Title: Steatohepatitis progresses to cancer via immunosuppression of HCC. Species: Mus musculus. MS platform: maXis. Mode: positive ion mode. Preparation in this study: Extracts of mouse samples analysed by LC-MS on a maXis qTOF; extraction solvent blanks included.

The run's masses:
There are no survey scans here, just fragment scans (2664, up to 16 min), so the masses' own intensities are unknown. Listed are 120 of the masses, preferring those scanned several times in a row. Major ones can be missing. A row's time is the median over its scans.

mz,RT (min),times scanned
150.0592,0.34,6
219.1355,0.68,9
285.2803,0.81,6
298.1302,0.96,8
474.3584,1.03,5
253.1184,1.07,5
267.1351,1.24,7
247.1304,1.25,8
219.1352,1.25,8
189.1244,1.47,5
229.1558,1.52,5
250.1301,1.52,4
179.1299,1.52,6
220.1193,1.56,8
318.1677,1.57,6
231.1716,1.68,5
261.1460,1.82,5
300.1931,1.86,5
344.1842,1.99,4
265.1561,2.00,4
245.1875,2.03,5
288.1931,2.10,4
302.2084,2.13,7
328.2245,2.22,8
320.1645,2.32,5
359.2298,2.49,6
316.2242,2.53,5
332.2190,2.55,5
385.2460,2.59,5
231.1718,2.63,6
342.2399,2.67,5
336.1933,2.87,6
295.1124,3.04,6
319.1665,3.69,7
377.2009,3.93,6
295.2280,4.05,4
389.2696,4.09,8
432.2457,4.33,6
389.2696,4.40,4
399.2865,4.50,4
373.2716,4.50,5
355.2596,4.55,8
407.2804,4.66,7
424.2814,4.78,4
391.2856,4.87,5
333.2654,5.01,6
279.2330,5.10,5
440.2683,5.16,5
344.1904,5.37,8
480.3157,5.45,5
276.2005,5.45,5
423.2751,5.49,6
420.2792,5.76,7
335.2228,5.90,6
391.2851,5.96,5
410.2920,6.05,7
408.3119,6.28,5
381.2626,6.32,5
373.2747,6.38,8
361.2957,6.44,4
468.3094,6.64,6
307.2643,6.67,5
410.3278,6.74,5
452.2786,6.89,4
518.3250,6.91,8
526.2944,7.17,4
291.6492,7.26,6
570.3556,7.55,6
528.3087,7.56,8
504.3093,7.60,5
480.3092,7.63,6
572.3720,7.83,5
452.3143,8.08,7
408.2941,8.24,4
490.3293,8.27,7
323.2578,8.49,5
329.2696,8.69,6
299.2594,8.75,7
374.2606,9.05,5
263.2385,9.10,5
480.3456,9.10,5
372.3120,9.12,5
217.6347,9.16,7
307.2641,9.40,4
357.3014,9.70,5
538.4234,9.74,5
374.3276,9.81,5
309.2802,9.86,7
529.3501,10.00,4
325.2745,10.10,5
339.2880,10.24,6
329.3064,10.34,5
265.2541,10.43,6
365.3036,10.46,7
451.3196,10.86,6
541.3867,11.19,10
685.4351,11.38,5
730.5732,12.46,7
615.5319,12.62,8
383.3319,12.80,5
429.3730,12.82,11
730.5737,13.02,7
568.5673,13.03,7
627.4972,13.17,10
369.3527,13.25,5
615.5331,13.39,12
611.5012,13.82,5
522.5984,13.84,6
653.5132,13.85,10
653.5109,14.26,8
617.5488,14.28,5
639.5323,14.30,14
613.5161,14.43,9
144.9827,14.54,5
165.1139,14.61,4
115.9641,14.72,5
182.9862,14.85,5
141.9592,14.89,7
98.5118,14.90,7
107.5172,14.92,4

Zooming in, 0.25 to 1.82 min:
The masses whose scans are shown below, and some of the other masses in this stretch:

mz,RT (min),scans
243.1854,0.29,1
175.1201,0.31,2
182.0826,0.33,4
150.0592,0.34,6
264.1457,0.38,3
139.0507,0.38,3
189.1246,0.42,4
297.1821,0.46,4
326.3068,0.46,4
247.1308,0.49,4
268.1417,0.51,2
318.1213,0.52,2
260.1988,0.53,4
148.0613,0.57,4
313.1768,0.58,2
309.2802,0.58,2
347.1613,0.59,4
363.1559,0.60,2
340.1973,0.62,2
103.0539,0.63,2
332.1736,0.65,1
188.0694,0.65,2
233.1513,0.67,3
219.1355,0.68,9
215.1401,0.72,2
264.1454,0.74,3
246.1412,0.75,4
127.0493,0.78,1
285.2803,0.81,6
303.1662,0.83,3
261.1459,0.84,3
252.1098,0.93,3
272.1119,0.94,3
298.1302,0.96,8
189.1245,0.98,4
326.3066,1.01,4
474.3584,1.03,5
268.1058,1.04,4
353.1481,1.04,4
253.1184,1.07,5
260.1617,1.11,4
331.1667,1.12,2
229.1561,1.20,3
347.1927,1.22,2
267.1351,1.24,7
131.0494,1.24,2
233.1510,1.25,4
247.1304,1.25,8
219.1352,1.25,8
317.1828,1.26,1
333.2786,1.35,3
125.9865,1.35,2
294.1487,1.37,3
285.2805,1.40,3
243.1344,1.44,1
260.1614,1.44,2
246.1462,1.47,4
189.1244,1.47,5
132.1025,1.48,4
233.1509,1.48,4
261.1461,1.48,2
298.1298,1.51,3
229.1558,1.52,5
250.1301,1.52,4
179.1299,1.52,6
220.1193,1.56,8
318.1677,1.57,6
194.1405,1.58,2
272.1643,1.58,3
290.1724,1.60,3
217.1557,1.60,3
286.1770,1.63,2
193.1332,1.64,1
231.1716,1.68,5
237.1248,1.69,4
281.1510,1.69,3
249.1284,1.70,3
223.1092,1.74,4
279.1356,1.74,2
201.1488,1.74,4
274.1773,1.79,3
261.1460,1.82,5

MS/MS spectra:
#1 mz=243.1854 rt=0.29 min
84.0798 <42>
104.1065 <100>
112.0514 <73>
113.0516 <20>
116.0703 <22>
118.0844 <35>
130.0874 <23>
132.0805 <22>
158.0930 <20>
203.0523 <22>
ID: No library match. Formula: undetermined. Low-mass fragments fit 84.0798 C5H10N+. Possible markers: 84.0798 (lysine or pipecolate immonium).

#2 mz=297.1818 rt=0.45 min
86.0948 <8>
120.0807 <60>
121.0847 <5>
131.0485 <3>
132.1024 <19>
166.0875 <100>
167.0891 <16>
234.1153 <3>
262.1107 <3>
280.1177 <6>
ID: The ion is C15H25N2O4+. Likely class: Carboxylic acids and derivatives.
Peaks:
120.0807 = C8H10N+ (loss of C7H15NO4)
132.1024 = C6H14NO2+ (loss of C9H11NO2)
166.0875 = C9H12NO2+ (loss of C6H13NO2)

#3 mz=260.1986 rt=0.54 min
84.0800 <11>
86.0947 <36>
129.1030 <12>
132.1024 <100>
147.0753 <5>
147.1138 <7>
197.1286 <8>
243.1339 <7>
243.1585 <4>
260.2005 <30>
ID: Likely formula C12H25N3O3 ([M+H]+, ion C12H26N3O3+). Likely class: Carboxylic acids and derivatives.
Peaks:
84.0800 = C5H10N+ (loss of C7H16N2O3)
129.1030 = C6H13N2O+ (loss of C6H13NO2)
132.1024 = C6H14NO2+ (loss of C6H12N2O)
147.1138 = C6H15N2O2+ (loss of C6H11NO)
197.1286 = C10H17N2O2+
260.2005 = precursor

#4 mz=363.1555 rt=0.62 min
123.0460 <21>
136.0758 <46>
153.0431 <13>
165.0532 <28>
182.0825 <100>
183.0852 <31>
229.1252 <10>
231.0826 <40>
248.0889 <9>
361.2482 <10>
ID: The ion is C18H23N2O6+. A better scan would help confirm this.
Peaks:
136.0758 = C8H10NO+
182.0825 = C9H12NO3+ (loss of C9H11NO3)
231.0826 = C17H11O+

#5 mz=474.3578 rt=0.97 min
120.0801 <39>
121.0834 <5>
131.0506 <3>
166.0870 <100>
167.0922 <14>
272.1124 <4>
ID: The ion is C29H48NO4+. Likely class: Carboxylic acids and derivatives.
Peaks:
120.0801 = C8H10N+
166.0870 = C9H12NO2+

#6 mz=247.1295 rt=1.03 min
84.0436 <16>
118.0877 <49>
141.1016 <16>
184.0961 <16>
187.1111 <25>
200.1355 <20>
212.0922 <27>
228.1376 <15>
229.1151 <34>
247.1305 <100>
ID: Likely formula C10H18N2O5 ([M+H]+, ion C10H19N2O5+). Likely class: Carboxylic acids and derivatives.
Chance of each structure for C10H18N2O5 [M+H]+:
gamma-glutamylvaline, CC(C)C(NC(=O)CCC(N)C(=O)O)C(=O)O: 14%
something else: 86%
Peaks:
84.0436 = C4H6NO+ (loss of C6H13NO4)
118.0877 = C5H12NO2+ (loss of C5H7NO3)
141.1016 = C7H13N2O+ (loss of C3H6O4)
184.0961 = C9H14NO3+ (loss of CH5NO2)
212.0922 = C10H14NO4+ (loss of H2O + NH3)
247.1305 = precursor

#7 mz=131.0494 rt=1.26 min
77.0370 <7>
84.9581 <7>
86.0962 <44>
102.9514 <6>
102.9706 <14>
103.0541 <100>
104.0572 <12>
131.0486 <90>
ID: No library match. Formula: undetermined. Neutral losses: CO to 103.0541.

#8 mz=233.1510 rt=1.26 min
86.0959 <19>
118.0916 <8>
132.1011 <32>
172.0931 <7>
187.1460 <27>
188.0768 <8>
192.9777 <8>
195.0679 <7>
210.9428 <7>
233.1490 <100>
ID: Likely formula C10H20N2O4 ([M+H]+, ion C10H21N2O4+).

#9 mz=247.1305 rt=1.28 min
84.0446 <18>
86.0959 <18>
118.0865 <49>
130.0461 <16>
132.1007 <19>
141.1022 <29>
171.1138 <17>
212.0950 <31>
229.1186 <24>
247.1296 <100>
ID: Likely formula C10H18N2O5 ([M+H]+, ion C10H19N2O5+). Likely class: Carboxylic acids and derivatives. A better scan would help confirm this.
Chance of each structure for C10H18N2O5 [M+H]+:
2-amino-5-[[(1S)-1-carboxybutyl]amino]-5-oxopentanoic acid, CCCC(NC(=O)CCC(N)C(=O)O)C(=O)O: 28%
gamma-glutamylvaline, CC(C)C(NC(=O)CCC(N)C(=O)O)C(=O)O: 25%
something else: 47%
Peaks:
84.0446 = C4H6NO+ (loss of C6H13NO4)
86.0959 = C5H12N+ (loss of C5H7NO5)
118.0865 = C5H12NO2+ (loss of C5H7NO3)
141.1022 = C7H13N2O+ (loss of C3H6O4)
171.1138 = C8H15N2O2+ (loss of C2H4O3)
229.1186 = C10H17N2O4+ (loss of H2O)
247.1296 = precursor

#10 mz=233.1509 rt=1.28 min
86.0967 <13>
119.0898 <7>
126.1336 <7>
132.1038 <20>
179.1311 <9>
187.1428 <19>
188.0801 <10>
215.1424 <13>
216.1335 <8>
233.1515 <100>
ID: Best ion formula, uncertain: C10H21N2O4+.

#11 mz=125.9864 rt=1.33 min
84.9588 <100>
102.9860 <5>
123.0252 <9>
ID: Best ion formula, uncertain: C3H6Cl2N+. A better scan would help confirm this. Some main peaks are unassigned, so the spectrum may be mixed.

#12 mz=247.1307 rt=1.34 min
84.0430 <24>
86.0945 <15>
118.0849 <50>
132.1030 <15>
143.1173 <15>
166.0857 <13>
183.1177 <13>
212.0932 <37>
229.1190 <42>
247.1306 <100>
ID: The ion is C10H19N2O5+. A better scan would help confirm this.

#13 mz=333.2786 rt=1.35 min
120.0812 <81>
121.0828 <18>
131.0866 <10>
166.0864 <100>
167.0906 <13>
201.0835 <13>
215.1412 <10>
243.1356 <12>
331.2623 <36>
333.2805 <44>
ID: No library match. Formula: undetermined. Low-mass fragments fit 131.0866 C10H11+, 120.0812 C8H10N+. Possible markers: 120.0812 (phenylalanine immonium).

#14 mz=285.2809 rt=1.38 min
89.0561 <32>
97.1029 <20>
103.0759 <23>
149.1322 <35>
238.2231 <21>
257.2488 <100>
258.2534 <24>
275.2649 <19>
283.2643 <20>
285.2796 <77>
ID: Best ion formula, uncertain: C18H37O2+.

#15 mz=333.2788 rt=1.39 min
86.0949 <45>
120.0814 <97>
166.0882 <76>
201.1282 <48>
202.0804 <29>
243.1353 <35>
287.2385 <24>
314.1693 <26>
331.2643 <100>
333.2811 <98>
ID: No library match. Formula: undetermined. Neutral losses: C2H6O to 287.2385. Low-mass fragments fit 120.0814 C8H10N+. Possible markers: 120.0814 (phenylalanine immonium).

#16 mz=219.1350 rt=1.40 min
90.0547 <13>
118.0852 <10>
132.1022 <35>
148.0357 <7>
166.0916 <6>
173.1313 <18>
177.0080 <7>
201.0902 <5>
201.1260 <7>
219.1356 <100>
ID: Likely formula C9H18N2O4 ([M+H]+, ion C9H19N2O4+).

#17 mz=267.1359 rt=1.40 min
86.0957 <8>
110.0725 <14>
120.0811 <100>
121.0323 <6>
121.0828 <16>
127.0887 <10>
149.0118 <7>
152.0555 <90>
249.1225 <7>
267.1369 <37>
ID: Likely formula C13H18N2O4 ([M+H]+, ion C13H19N2O4+). A better scan would help confirm this.
Peaks:
86.0957 = C5H12N+ (loss of C8H7NO4)
120.0811 = C8H10N+ (loss of C5H9NO4)
249.1225 = C13H17N2O3+ (loss of H2O)
267.1369 = precursor

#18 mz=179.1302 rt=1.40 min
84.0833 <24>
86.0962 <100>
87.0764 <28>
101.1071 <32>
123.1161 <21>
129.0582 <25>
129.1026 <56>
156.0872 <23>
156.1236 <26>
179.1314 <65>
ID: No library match. Formula: undetermined. Low-mass fragments fit 101.1071 C5H13N2+, 86.0962 C5H12N+. Possible markers: 86.0962 (leucine or isoleucine immonium).

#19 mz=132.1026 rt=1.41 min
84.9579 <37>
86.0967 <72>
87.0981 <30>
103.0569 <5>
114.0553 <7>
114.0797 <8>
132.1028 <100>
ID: The ion is C6H14NO2+. Possibly formed in the source.

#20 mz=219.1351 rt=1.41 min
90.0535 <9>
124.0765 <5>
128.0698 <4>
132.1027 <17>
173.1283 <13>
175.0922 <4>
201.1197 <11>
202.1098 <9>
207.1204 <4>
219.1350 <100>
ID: Best ion formula, uncertain: C9H19N2O4+.

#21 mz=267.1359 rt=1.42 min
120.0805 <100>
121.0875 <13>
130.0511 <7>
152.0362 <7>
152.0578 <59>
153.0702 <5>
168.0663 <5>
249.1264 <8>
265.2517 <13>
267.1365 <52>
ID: Best ion formula, uncertain: C13H19N2O4+. A better scan would help confirm this.
Peaks:
120.0805 = C8H10N+ (loss of C5H9NO4)
121.0875 = C5H13O3+ (loss of C8H6N2O)
130.0511 = C5H8NO3+ (loss of C8H11NO)
153.0702 = C12H9+
168.0663 = C8H10NO3+ (loss of C5H9NO)
249.1264 = C13H17N2O3+ (loss of H2O)
267.1365 = precursor

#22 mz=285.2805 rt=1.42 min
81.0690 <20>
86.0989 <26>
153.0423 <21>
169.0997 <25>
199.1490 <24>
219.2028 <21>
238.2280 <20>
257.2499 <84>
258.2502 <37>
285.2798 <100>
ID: Best ion formula, uncertain: C18H37O2+. Some main peaks are unassigned, so the spectrum may be mixed.

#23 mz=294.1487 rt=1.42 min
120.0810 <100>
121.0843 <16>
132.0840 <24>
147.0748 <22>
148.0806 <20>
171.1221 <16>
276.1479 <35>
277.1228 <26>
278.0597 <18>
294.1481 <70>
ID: Best ion formula, uncertain: C19H20NO2+. A better scan would help confirm this.

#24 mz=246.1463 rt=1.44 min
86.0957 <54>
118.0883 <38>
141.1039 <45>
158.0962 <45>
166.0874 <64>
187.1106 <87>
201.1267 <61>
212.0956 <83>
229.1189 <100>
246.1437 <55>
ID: [M+H]+ of C10H19N3O4; a weak lead is Asparaginyl-Isoleucine, CCC(C)C(NC(=O)C(N)CC(N)=O)C(=O)O or something close to it.

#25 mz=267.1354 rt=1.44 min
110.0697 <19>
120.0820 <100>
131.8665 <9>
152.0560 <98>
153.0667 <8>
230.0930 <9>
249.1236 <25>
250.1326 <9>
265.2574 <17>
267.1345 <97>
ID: Best ion formula, uncertain: C13H19N2O4+. A better scan would help confirm this.

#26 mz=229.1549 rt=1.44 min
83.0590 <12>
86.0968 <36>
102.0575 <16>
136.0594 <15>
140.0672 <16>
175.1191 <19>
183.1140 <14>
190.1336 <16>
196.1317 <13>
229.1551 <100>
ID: The ion is C11H21N2O3+. A better scan would help confirm this.

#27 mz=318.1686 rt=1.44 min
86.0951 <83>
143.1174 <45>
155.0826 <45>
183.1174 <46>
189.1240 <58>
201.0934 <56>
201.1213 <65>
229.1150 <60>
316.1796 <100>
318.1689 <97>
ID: The ion is C13H24N3O6+. A better scan would help confirm this.

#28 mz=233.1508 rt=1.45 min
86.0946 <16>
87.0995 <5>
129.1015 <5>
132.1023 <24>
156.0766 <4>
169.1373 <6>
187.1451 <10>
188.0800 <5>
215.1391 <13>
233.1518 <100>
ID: Likely formula C10H20N2O4 ([M+H]+, ion C10H21N2O4+). Likely class: Carboxylic acids and derivatives.
Chance of each structure for C10H20N2O4 [M+H]+:
Threonylleucine, CC(C)CC(NC(=O)C(N)C(C)O)C(=O)O: 10%
2-[(3-amino-2-hydroxybutanoyl)amino]-4-methylpentanoic acid, CC(C)CC(NC(=O)C(O)C(C)N)C(=O)O: 6%
something else: 84%
Peaks:
129.1015 = C6H13N2O+ (loss of C4H8O3)
132.1023 = C6H14NO2+ (loss of C4H7NO2)
187.1451 = C9H19N2O2+ (loss of CH2O2)
215.1391 = C10H19N2O3+ (loss of H2O)
233.1518 = precursor

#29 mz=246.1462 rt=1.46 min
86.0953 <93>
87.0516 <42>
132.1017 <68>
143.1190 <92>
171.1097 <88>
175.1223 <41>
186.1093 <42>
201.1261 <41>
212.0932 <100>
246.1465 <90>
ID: The ion is C10H20N3O4+. A better scan would help confirm this.

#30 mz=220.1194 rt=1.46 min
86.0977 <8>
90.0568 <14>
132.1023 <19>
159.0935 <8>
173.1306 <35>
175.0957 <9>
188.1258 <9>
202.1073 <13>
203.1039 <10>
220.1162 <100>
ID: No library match. Formula: undetermined. Low-mass fragments fit 86.0977 C5H12N+. Possible markers: 86.0977 (leucine or isoleucine immonium).

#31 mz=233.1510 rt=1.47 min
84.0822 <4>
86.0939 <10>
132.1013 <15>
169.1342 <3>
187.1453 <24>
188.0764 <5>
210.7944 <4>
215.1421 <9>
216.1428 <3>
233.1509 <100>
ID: Best ion formula, uncertain: C10H21N2O4+. Likely class: Carboxylic acids and derivatives.
Peaks:
84.0822 = C5H10N+ (loss of C5H11NO4)
132.1013 = C6H14NO2+ (loss of C4H7NO2)
169.1342 = C9H17N2O+ (loss of CH2O2 + H2O)
187.1453 = C9H19N2O2+ (loss of CH2O2)
233.1509 = precursor

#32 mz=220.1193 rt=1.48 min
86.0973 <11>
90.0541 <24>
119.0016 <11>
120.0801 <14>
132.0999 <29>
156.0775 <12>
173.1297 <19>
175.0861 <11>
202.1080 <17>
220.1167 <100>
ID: The ion is C9H18NO5+. A better scan would help confirm this.

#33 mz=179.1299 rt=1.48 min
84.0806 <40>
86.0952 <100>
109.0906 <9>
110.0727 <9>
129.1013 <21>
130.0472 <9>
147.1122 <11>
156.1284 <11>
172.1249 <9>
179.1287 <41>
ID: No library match. Formula: undetermined. Low-mass fragments fit 86.0952 C5H12N+, 84.0806 C5H10N+. Possible markers: 86.0952 (leucine or isoleucine immonium), 84.0806 (lysine or pipecolate immonium).

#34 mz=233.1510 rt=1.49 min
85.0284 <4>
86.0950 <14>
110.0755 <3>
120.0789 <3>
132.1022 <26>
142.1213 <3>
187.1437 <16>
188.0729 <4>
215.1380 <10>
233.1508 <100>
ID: Likely formula C10H20N2O4 ([M+H]+, ion C10H21N2O4+). Likely class: Carboxylic acids and derivatives.
Chance of each structure for C10H20N2O4 [M+H]+:
2-[(3-amino-2-hydroxybutanoyl)amino]-4-methylpentanoic acid, CC(C)CC(NC(=O)C(O)C(C)N)C(=O)O: 7%
Threonylleucine, CC(C)CC(NC(=O)C(N)C(C)O)C(=O)O: 7%
something else: 86%
Peaks:
85.0284 = C4H5O2+ (loss of C6H16N2O2)
132.1022 = C6H14NO2+ (loss of C4H7NO2)
187.1437 = C9H19N2O2+ (loss of CH2O2)
215.1380 = C10H19N2O3+ (loss of H2O)
233.1508 = precursor

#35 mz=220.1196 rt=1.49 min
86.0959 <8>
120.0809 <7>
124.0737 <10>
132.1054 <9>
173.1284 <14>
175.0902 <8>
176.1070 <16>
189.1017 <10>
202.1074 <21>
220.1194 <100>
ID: The ion is C9H18NO5+. A better scan would help confirm this.

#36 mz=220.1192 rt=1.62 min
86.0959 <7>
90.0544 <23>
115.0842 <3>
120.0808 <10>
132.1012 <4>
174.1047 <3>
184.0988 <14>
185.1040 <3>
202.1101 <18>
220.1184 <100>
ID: The ion is C9H18NO5+.
Chance of each structure for C9H17NO5 [M+H]+:
pantothenic acid, CC(C)(CO)C(O)C(=O)NCCC(=O)O: 35%
Hyacinthacine c4, CC1C(O)C(O)C2C(O)C(O)C(CO)N12: 5%
something else: 60%
Peaks:
86.0959 = C5H12N+ (loss of C4H6O5)
90.0544 = C3H8NO2+ (loss of C6H10O3)
120.0808 = C8H10N+
132.1012 = C6H14NO2+ (loss of C3H4O3)
184.0988 = C9H14NO3+ (loss of 2 H2O)
220.1184 = precursor

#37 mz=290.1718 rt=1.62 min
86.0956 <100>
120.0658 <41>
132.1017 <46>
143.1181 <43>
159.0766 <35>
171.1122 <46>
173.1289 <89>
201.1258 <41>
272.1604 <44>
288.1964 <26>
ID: Likely formula C12H23N3O5 ([M+H]+, ion C12H24N3O5+).
Peaks:
86.0956 = C5H12N+
120.0658 = C4H10NO3+ (loss of C8H14N2O2)
132.1017 = C6H14NO2+ (loss of C6H10N2O3)
143.1181 = C7H15N2O+ (loss of C5H9NO4)
159.0766 = C6H11N2O3+ (loss of C6H13NO2)
171.1122 = C8H15N2O2+ (loss of C4H9NO3)
173.1289 = C8H17N2O2+ (loss of C4H7NO3)
272.1604 = C12H22N3O4+ (loss of H2O)

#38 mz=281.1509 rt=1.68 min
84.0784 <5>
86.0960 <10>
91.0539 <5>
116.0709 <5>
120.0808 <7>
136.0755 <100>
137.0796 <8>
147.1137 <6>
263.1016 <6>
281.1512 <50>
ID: Formula C14H20N2O4, ion [M+H]+. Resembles Tyrosyl-Valine (CC(C)C(NC(=O)C(N)Cc1ccc(O)cc1)C(=O)O) but not peak for peak; possibly an isomer. Belongs to Organic acids and derivatives / Carboxylic acids and derivatives.
Peaks:
86.0960 = C5H12N+ (loss of C9H9NO4)
91.0539 = C7H7+ (loss of C7H14N2O4)
116.0709 = C5H10NO2+ (loss of C9H11NO2)
120.0808 = C8H10N+ (loss of C6H11NO4)
136.0755 = C8H10NO+ (loss of C6H11NO3)
147.1137 = C6H15N2O2+ (loss of C8H6O2)
281.1512 = precursor

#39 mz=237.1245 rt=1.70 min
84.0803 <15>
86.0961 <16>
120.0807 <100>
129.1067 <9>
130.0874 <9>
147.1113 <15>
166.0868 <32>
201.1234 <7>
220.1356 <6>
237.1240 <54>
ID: Likely formula C12H16N2O3 ([M+H]+, ion C12H17N2O3+). Likely class: Carboxylic acids and derivatives.
Peaks:
84.0803 = C5H10N+ (loss of C7H7NO3)
86.0961 = C5H12N+ (loss of C7H5NO3)
120.0807 = C8H10N+ (loss of C4H7NO3)
130.0874 = C6H12NO2+ (loss of C6H5NO)
166.0868 = C9H12NO2+ (loss of C3H5NO)
237.1240 = precursor

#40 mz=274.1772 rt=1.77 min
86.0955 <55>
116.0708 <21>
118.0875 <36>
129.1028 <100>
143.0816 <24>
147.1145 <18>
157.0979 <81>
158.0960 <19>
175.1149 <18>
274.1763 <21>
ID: Likely formula C12H23N3O4 ([M+H]+, ion C12H24N3O4+).
Peaks:
86.0955 = C5H12N+ (loss of C7H12N2O4)
116.0708 = C5H10NO2+ (loss of C7H14N2O2)
118.0875 = C5H12NO2+ (loss of C7H12N2O2)
129.1028 = C6H13N2O+ (loss of C6H11NO3)
143.0816 = C6H11N2O2+ (loss of C6H13NO2)
147.1145 = C6H15N2O2+ (loss of C6H9NO2)
157.0979 = C7H13N2O2+ (loss of C5H11NO2)
158.0960 = C11H12N+
274.1763 = precursor

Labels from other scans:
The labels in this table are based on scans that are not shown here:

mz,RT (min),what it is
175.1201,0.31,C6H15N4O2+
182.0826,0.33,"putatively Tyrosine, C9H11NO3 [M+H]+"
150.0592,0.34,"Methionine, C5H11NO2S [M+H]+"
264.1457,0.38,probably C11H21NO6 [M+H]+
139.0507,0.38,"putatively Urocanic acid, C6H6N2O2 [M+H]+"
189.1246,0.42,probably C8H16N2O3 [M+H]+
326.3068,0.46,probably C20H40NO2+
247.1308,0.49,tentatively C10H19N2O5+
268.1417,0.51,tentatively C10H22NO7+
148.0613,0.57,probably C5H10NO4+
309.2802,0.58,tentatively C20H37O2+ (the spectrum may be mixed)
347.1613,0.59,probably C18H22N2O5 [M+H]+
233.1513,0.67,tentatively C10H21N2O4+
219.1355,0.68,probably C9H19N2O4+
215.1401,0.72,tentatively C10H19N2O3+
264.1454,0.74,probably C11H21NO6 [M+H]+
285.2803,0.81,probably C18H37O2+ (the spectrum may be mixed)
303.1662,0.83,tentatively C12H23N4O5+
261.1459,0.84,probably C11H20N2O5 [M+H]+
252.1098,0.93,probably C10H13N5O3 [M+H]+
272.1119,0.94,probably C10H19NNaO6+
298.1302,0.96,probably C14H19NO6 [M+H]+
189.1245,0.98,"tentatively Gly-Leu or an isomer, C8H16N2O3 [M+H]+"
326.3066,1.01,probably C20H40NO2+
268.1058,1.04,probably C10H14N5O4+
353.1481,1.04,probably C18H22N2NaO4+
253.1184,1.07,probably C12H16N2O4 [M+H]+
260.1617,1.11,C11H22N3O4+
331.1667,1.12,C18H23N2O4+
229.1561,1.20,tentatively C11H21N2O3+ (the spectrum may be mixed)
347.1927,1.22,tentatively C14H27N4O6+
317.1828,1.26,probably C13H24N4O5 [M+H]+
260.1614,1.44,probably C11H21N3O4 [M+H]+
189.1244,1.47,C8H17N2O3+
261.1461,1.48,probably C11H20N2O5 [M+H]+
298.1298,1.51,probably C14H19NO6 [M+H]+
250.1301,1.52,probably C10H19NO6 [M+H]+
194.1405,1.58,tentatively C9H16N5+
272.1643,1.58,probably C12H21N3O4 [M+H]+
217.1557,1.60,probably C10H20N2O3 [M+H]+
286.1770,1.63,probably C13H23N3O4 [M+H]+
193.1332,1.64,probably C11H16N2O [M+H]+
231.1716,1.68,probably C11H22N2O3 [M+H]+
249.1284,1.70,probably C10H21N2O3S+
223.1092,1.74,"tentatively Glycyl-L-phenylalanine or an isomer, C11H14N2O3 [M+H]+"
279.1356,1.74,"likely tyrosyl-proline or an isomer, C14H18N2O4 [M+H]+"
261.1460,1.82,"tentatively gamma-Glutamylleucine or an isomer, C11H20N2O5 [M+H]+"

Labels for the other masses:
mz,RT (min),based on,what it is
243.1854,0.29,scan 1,no label
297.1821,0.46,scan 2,C15H25N2O4+
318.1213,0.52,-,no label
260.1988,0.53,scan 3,probably C12H25N3O3 [M+H]+
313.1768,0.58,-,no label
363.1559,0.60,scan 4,probably C18H23N2O6+
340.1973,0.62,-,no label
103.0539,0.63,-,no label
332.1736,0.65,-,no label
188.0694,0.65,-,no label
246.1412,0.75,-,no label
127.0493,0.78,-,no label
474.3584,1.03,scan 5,C29H48NO4+
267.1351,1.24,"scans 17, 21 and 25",probably C13H18N2O4 [M+H]+
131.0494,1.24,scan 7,no label
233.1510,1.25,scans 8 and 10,probably C10H20N2O4 [M+H]+
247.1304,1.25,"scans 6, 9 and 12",probably C10H18N2O5 [M+H]+
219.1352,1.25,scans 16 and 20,probably C9H18N2O4 [M+H]+
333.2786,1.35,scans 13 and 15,no label
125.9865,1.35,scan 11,tentatively C3H6Cl2N+ (the spectrum may be mixed)
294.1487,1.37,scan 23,tentatively C19H20NO2+
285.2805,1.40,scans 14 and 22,tentatively C18H37O2+
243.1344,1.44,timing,probably [M+H-NH3]+ of the molecule that gives 260.1614 (C11H21N3O4)
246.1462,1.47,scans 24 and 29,"tentatively Asparaginyl-Isoleucine or an isomer, C10H19N3O4 [M+H]+"
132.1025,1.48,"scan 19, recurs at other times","probably C6H14NO2+ (perhaps background, or a peak's tail)"
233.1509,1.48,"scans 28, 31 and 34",probably C10H20N2O4 [M+H]+
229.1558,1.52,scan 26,probably C11H21N2O3+
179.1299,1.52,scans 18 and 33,no label
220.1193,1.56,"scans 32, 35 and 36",probably C9H18NO5+
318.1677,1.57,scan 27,probably C13H24N3O6+
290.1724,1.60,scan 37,probably C12H23N3O5 [M+H]+
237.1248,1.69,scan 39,probably C12H16N2O3 [M+H]+
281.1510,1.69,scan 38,"tentatively Tyrosyl-Valine or an isomer, C14H20N2O4 [M+H]+"
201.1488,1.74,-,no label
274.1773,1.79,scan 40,probably C12H23N3O4 [M+H]+

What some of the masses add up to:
- At 1.44 min, 2 masses probably come from one molecule, C11H21N3O4: 260.1614 [M+H]+ and 243.1344 [M+H-NH3]+.